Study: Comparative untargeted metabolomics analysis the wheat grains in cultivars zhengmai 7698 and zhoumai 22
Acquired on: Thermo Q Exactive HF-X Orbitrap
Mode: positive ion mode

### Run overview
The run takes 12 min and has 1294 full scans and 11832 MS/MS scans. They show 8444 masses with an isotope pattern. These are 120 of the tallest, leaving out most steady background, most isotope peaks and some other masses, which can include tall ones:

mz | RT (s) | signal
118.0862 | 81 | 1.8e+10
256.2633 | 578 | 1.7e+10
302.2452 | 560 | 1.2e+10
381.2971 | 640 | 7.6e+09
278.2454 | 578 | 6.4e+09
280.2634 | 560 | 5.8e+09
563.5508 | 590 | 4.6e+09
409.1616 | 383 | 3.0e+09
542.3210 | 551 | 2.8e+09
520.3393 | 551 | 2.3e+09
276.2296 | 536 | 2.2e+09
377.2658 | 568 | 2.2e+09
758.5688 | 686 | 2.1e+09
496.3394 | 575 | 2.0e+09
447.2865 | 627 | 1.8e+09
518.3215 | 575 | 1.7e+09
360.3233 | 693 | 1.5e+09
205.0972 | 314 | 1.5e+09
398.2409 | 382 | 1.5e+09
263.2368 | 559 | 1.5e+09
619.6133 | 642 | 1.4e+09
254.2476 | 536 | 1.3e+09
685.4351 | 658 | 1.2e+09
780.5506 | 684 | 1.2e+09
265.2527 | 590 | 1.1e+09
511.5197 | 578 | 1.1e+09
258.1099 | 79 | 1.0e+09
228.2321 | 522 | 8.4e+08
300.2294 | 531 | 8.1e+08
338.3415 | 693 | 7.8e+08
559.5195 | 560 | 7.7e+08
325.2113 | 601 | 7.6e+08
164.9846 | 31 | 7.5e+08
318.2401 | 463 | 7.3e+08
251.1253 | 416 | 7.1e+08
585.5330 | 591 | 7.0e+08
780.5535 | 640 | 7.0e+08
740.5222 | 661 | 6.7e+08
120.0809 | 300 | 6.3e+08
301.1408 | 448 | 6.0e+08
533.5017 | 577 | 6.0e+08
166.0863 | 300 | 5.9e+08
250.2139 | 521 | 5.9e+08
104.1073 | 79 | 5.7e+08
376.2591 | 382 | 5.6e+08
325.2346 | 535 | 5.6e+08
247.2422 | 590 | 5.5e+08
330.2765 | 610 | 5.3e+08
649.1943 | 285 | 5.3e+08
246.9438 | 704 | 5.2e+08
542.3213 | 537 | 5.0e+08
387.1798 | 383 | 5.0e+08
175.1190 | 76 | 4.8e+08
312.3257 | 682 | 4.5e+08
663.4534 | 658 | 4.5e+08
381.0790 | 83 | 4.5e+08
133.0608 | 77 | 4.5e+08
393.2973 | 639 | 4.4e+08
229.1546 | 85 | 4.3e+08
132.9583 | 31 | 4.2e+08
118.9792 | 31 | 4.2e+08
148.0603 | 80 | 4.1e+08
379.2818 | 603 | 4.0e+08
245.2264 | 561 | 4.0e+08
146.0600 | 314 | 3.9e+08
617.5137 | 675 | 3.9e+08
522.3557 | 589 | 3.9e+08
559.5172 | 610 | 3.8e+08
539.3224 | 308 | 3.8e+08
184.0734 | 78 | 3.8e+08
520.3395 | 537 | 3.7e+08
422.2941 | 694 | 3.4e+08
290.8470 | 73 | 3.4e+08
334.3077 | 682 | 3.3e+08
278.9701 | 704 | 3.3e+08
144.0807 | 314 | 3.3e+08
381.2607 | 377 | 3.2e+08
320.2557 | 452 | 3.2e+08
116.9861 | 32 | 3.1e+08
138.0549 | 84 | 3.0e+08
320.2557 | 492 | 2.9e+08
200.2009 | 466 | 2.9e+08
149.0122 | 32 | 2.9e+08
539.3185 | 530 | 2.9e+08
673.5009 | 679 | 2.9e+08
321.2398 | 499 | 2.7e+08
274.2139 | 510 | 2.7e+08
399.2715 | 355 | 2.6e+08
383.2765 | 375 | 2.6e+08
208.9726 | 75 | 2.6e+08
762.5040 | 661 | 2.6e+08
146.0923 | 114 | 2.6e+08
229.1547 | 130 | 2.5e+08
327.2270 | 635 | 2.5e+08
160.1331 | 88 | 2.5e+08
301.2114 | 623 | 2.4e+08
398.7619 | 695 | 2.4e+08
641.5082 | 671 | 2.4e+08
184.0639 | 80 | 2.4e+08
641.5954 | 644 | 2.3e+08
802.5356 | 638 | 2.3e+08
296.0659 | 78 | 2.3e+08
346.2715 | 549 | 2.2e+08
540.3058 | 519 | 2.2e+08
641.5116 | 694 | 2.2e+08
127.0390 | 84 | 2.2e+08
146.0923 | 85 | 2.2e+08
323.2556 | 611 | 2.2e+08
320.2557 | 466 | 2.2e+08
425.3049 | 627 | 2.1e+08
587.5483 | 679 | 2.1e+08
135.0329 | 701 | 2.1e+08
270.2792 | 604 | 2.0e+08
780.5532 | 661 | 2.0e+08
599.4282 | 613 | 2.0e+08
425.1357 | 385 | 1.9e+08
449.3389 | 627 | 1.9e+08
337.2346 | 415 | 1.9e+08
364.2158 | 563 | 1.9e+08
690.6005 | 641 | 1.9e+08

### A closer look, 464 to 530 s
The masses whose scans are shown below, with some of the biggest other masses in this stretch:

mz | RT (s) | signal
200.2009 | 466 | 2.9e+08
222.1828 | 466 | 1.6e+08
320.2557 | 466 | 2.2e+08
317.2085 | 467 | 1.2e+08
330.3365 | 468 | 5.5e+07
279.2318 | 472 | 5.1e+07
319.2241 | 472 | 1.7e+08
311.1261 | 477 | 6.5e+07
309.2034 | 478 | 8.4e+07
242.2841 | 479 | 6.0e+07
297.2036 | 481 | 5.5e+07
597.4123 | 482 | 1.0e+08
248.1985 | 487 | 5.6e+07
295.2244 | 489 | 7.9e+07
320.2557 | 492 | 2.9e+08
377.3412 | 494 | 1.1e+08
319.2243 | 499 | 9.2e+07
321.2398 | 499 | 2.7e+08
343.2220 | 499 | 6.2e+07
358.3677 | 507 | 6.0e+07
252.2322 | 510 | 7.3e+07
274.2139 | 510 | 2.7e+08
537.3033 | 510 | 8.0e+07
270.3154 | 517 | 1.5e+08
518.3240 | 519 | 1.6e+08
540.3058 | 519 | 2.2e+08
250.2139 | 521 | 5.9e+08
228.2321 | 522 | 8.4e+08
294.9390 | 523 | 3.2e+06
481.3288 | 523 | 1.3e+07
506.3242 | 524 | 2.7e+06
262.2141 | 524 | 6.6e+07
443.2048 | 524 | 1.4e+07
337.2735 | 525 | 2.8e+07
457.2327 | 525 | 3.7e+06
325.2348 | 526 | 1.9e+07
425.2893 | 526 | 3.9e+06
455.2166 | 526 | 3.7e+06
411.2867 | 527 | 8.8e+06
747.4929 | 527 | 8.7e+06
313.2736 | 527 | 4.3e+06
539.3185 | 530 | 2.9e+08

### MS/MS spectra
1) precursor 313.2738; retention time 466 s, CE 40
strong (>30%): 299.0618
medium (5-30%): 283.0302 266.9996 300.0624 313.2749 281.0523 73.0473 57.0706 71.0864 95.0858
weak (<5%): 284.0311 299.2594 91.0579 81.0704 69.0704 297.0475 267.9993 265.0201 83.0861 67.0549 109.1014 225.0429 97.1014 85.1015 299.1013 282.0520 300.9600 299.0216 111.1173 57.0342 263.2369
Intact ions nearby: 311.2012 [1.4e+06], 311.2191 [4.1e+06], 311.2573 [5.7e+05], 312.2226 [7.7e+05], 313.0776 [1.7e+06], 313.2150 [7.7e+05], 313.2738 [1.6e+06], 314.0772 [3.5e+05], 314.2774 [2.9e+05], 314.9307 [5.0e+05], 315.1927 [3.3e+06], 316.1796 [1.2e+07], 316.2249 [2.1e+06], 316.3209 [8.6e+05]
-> Fragments with one fitting formula: 95.0858 C7H11+, 71.0864 C5H11+, 57.0706 C4H9+. The spectrum may be mixed.

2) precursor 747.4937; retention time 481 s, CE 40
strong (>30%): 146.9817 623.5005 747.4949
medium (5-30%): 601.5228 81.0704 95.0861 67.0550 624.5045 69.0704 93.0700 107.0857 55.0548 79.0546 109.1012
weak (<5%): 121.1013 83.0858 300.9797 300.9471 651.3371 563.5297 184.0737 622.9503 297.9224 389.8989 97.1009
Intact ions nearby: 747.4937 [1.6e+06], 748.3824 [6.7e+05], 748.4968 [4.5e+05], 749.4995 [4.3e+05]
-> Ranked ion formulas (unconfirmed): C41H73NaO8P+, score 0.45. Fragments with one fitting formula: 109.1012 C8H13+, 107.0857 C8H11+, 95.0861 C7H11+, 93.0700 C7H9+, 81.0704 C6H9+, 79.0546 C6H7+, 69.0704 C5H9+, 67.0550 C5H7+, 55.0548 C4H7+.

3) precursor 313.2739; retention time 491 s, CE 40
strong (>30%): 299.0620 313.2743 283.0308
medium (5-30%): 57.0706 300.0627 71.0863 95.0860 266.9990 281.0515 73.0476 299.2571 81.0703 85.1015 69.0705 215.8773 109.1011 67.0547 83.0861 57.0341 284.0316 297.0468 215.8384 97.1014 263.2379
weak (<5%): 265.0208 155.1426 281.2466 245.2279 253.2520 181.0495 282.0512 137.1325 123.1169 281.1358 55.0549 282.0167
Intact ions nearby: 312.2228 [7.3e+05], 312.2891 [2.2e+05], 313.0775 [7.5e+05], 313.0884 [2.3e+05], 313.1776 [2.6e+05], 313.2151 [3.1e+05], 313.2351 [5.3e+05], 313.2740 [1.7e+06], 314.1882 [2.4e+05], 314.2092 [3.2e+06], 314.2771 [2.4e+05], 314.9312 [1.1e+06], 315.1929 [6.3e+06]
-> Fragments with one fitting formula: 109.1011 C8H13+, 97.1014 C7H13+, 95.0860 C7H11+, 85.1015 C6H13+, 83.0861 C6H11+, 81.0703 C6H9+, 71.0863 C5H11+, 69.0705 C5H9+, 67.0547 C5H7+, 57.0706 C4H9+, 57.0341 C3H5O+. The spectrum may be mixed.

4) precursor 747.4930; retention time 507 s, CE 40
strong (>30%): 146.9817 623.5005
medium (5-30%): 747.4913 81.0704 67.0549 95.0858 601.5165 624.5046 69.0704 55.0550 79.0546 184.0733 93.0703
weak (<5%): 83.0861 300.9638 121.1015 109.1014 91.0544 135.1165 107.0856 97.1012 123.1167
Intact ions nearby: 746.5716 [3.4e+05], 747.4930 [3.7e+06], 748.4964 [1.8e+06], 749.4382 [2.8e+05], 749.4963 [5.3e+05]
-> Ranked ion formulas (unconfirmed): C41H73NaO8P+, score 0.47. Fragments with one fitting formula: 95.0858 C7H11+, 93.0703 C7H9+, 81.0704 C6H9+, 79.0546 C6H7+, 69.0704 C5H9+, 67.0549 C5H7+, 55.0550 C4H7+.

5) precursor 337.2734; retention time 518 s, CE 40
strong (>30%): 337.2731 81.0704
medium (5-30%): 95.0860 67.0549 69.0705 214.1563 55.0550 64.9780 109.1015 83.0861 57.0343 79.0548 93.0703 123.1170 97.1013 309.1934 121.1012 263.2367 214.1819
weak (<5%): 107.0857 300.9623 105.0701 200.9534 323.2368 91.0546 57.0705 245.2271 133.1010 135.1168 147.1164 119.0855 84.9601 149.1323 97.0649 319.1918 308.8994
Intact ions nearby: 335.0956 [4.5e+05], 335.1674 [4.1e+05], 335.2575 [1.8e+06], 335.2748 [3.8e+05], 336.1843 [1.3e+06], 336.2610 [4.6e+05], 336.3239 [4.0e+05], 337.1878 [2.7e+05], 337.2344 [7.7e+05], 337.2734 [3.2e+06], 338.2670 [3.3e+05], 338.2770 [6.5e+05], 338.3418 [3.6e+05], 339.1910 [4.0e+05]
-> Ion formula C21H37O3+; adduct and structure open. Confidence 1.00.
Peak formulas, by exact mass:
- 337.2731 C21H37O3+ (precursor)
- 263.2367 C18H31O+ loss of C3H6O2
- 245.2271 C18H29+ loss of C3H8O3
- 149.1323 C11H17+
- 147.1164 C11H15+
- 135.1168 C10H15+
- 133.1010 C10H13+
- 123.1170 C9H15+
- 121.1012 C9H13+
- 119.0855 C9H11+
- 109.1015 C8H13+
- 107.0857 C8H11+
- 105.0701 C8H9+
- 97.1013 C7H13+
- 97.0649 C6H9O+
- 95.0860 C7H11+
- 93.0703 C7H9+
- 91.0546 C7H7+
- 83.0861 C6H11+
- 81.0704 C6H9+
- 79.0548 C6H7+
- 69.0705 C5H9+
- 67.0549 C5H7+
- 57.0705 C4H9+
- 57.0343 C3H5O+
- 55.0550 C4H7+

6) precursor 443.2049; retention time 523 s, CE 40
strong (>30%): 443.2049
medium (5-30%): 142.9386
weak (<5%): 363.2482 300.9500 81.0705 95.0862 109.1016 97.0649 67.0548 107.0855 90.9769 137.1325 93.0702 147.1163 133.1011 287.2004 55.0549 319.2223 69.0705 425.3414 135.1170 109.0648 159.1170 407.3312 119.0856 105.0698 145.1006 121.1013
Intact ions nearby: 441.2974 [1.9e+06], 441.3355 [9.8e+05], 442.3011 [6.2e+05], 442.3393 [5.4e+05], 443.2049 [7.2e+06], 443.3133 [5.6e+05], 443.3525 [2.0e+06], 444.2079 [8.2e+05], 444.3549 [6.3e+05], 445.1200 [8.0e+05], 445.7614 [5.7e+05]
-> Ranked ion formulas (unconfirmed): C20H36KO8+, score 0.09. Neutral losses: SO3 to 363.2482. Fragments with one fitting formula: 109.1016 C8H13+, 97.0649 C6H9O+, 95.0862 C7H11+, 81.0705 C6H9+, 67.0548 C5H7+.

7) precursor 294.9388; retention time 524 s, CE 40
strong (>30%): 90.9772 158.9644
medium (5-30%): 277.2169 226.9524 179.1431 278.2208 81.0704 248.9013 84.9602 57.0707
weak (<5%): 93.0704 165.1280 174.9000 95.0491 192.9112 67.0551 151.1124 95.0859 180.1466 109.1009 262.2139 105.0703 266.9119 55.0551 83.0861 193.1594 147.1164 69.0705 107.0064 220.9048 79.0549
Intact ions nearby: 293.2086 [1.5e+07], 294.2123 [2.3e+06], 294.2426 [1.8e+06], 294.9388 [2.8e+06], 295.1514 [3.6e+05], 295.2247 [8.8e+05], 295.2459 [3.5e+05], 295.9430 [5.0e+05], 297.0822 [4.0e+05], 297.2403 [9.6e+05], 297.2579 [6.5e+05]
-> Likely salt cluster ion. Confidence 0.96. The spectrum may be mixed.

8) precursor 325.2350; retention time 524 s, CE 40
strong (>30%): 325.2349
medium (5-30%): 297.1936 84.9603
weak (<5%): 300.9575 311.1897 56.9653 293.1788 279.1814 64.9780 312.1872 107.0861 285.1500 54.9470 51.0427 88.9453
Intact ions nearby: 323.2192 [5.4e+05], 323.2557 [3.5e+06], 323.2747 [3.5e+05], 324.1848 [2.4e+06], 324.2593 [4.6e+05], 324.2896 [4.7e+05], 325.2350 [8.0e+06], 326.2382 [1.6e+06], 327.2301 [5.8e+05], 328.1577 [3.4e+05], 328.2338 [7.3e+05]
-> Ion formula C17H34NaO4+; adduct and structure open. This ion alone may not settle the call.

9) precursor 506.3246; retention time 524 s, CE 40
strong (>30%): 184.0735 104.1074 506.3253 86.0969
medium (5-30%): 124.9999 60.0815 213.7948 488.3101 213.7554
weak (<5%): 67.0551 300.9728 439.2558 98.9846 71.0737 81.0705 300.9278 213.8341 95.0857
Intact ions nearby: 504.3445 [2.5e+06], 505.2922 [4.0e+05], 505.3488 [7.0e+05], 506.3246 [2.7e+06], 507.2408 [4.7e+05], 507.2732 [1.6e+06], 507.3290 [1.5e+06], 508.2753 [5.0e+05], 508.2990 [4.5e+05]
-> lysophosphatidylcholine; LPC 17:2; C25H48NO7P; [M+H]+.
Peak formulas, by exact mass:
- 506.3253 C25H49NO7P+ (precursor)
- 184.0735 C5H15NO4P+
- 124.9999 C2H6O4P+
- 104.1074 C5H14NO+
- 86.0969 C5H12N+
- 67.0551 C5H7+
- 60.0815 C3H10N+

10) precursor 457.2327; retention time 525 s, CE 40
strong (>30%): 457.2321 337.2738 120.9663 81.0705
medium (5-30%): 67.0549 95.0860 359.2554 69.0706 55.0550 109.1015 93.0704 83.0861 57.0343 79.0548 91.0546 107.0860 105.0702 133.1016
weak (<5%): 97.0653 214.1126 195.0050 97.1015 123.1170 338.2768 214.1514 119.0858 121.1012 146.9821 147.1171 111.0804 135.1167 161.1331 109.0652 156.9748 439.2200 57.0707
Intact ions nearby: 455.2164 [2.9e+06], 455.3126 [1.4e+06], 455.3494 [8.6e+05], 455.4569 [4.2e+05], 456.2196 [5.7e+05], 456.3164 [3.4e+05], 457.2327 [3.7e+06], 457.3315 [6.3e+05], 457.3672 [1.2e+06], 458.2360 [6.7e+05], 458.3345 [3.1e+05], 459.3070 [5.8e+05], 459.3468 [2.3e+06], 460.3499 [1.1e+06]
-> [M+Na]+ of LPA 18:2, C21H39O7P. Confidence 0.91.
Peak formulas, by exact mass:
- 457.2321 C21H39NaO7P+ (precursor)
- 359.2554 C21H36NaO3+ loss of H3PO4
- 337.2738 C19H38NaO3+
- 147.1171 C11H15+
- 146.9821 C2H5NaO4P+
- 135.1167 C10H15+
- 133.1016 C10H13+
- 123.1170 C9H15+
- 121.1012 C9H13+
- 119.0858 C9H11+
- 111.0804 C7H11O+
- 109.1015 C8H13+
- 107.0860 C8H11+
- 105.0702 C8H9+
- 97.1015 C7H13+
- 97.0653 C6H9O+
- 95.0860 C7H11+
- 93.0704 C7H9+
- 91.0546 C7H7+
- 83.0861 C6H11+
- 81.0705 C6H9+
- 79.0548 C6H7+
- 69.0706 C5H9+
- 67.0549 C5H7+
- 57.0343 C3H5O+
- 55.0550 C4H7+

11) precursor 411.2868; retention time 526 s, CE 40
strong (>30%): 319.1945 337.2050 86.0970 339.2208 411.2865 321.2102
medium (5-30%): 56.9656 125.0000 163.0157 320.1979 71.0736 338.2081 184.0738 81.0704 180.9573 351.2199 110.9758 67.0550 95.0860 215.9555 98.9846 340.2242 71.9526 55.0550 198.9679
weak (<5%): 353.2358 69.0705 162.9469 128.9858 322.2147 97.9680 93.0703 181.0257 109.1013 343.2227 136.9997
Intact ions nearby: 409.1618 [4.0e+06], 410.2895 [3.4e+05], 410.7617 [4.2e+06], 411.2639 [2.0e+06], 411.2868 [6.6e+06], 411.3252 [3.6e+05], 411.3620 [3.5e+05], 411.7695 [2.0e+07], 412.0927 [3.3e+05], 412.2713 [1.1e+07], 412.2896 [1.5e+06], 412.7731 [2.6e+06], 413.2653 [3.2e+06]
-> Fragments with one fitting formula: 95.0860 C7H11+, 86.0970 C5H12N+, 81.0704 C6H9+, 67.0550 C5H7+, 55.0550 C4H7+. The spectrum may be mixed.

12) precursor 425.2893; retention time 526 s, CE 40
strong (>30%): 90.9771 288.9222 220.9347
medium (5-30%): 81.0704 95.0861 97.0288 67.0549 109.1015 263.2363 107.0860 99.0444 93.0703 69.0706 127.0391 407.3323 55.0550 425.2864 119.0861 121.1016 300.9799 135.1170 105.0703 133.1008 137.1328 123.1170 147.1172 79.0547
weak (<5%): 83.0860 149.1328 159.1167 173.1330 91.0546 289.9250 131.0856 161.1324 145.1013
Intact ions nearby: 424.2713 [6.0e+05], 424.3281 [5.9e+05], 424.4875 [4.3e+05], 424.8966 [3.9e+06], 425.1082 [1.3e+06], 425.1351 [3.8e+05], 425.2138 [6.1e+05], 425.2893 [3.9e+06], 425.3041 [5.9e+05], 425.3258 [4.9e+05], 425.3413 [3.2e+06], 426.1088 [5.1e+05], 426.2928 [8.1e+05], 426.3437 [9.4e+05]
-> Best ion formula, uncertain: C24H41O6+. This spectrum alone may not be enough to confirm it. Some main peaks are unassigned, so the spectrum may be mixed. The spectrum may be mixed.

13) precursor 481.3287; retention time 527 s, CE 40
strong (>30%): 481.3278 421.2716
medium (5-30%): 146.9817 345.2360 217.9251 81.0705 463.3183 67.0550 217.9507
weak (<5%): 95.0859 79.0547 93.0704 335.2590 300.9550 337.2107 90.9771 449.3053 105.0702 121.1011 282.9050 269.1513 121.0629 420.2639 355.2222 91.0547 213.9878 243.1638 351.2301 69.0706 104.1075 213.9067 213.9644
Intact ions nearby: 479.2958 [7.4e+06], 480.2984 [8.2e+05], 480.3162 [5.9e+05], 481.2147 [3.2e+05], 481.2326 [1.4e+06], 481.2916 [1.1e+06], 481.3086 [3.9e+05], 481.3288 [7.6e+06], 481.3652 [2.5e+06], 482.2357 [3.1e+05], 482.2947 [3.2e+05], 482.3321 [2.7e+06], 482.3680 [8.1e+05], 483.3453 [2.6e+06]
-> Ion formula C29H46NaO4+; adduct and structure open. This ion alone may not settle the call. Confidence 0.97.
Peak formulas, by exact mass:
- 481.3278 C29H46NaO4+ (precursor)
- 463.3183 C29H44NaO3+ loss of H2O
- 449.3053 C28H42NaO3+ loss of CH4O
- 421.2716 C26H38NaO3+ loss of C3H8O
- 351.2301 C22H32NaO2+
- 335.2590 C21H35O3+
- 269.1513 C16H22NaO2+
- 121.1011 C9H13+
- 121.0629 C6H10NaO+
- 105.0702 C8H9+
- 95.0859 C7H11+
- 93.0704 C7H9+
- 91.0547 C7H7+
- 81.0705 C6H9+
- 79.0547 C6H7+
- 69.0706 C5H9+
- 67.0550 C5H7+

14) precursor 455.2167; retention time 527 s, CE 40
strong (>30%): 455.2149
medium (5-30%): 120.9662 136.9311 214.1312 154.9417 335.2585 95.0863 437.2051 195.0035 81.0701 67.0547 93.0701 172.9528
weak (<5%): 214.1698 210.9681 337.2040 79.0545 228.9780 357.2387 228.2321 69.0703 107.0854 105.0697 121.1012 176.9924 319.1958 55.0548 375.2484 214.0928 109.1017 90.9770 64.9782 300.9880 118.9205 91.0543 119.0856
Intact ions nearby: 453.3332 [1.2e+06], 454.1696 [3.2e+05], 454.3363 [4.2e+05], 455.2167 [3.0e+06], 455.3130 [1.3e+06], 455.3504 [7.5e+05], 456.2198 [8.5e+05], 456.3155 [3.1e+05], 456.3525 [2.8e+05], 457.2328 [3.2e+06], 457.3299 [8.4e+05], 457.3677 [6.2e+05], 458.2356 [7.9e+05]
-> Fragments with one fitting formula: 121.1012 C9H13+, 119.0856 C9H11+, 109.1017 C8H13+, 107.0854 C8H11+, 105.0697 C8H9+, 95.0863 C7H11+, 93.0701 C7H9+, 91.0543 C7H7+, 81.0701 C6H9+, 79.0545 C6H7+, 69.0703 C5H9+, 67.0547 C5H7+, 55.0548 C4H7+. Possible markers: 91.0543 (benzyl or tropylium).

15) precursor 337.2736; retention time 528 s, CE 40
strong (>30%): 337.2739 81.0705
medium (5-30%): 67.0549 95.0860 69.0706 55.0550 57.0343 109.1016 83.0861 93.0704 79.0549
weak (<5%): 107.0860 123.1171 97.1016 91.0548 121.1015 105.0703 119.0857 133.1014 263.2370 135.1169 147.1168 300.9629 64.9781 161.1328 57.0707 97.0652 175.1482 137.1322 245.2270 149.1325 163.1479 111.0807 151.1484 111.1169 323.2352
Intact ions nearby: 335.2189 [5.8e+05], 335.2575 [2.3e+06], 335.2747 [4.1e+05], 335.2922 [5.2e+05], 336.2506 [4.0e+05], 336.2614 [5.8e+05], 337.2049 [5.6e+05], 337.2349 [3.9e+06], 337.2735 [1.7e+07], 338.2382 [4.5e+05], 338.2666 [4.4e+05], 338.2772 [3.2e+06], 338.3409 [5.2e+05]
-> Ion formula C21H37O3+; adduct and structure open. May be an in-source fragment. Confidence 1.00.
Peak formulas, by exact mass:
- 337.2739 C21H37O3+ (precursor)
- 263.2370 C18H31O+ loss of C3H6O2
- 245.2270 C18H29+ loss of C3H8O3
- 175.1482 C13H19+
- 163.1479 C12H19+
- 161.1328 C12H17+
- 151.1484 C11H19+
- 149.1325 C11H17+
- 147.1168 C11H15+
- 137.1322 C10H17+
- 135.1169 C10H15+
- 133.1014 C10H13+
- 123.1171 C9H15+
- 121.1015 C9H13+
- 119.0857 C9H11+
- 111.1169 C8H15+
- 111.0807 C7H11O+
- 109.1016 C8H13+
- 107.0860 C8H11+
- 105.0703 C8H9+
- 97.1016 C7H13+
- 97.0652 C6H9O+
- 95.0860 C7H11+
- 93.0704 C7H9+
- 91.0548 C7H7+
- 83.0861 C6H11+
- 81.0705 C6H9+
- 79.0549 C6H7+
- 69.0706 C5H9+
- 67.0549 C5H7+
- 57.0707 C4H9+
- 57.0343 C3H5O+
- 55.0550 C4H7+

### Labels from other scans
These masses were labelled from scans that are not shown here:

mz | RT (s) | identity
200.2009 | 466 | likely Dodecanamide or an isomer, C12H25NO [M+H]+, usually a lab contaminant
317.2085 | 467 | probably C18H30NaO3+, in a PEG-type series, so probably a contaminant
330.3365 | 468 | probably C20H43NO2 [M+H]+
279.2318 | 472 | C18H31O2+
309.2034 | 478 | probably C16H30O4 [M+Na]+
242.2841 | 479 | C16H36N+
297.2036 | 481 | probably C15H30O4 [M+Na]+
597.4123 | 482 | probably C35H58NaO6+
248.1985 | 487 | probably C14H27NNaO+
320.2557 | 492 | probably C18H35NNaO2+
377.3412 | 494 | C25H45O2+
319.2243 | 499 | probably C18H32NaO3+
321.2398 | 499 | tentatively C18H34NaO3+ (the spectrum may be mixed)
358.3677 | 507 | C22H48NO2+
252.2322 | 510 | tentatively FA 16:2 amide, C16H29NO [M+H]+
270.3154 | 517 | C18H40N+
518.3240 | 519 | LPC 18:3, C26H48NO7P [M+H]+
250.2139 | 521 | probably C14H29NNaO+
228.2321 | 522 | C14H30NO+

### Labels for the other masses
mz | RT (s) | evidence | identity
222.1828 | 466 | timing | probably [M+Na]+ of the molecule that gives 200.2009 (likely Dodecanamide or an isomer), usually a lab contaminant
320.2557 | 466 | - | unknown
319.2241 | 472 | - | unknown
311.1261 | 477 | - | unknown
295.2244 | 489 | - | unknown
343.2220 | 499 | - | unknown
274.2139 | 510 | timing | probably [M+Na]+ of the molecule that gives 252.2322 (tentatively FA 16:2 amide)
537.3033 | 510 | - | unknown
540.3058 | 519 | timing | probably [M+Na]+ of the molecule that gives 518.3240 (LPC 18:3)
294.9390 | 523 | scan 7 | probably a salt cluster ion
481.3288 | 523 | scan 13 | probably C29H46NaO4+
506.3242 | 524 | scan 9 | LPC 17:2, C25H48NO7P [M+H]+
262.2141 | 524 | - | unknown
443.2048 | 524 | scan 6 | unknown
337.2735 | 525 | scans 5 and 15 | C21H37O3+
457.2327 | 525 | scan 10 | LPA 18:2, C21H39O7P [M+Na]+
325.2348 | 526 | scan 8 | probably C17H34NaO4+
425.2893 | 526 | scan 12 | tentatively C24H41O6+ (the spectrum may be mixed)
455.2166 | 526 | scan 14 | unknown
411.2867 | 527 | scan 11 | unknown
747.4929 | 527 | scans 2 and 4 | unknown
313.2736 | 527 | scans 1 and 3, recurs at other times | unknown (perhaps background, or a peak's tail)
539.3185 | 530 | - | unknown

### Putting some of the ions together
- At 466 s, 2 masses probably come from one molecule, likely Dodecanamide or an isomer (C12H25NO), usually a lab contaminant: 200.2009 [M+H]+ and 222.1828 [M+Na]+.
- At 510 s, 2 masses probably come from one molecule, tentatively FA 16:2 amide (C16H29NO): 252.2322 [M+H]+ and 274.2139 [M+Na]+.
- At 519 s, 2 masses probably come from one molecule, LPC 18:3 (C26H48NO7P): 518.3240 [M+H]+ and 540.3058 [M+Na]+.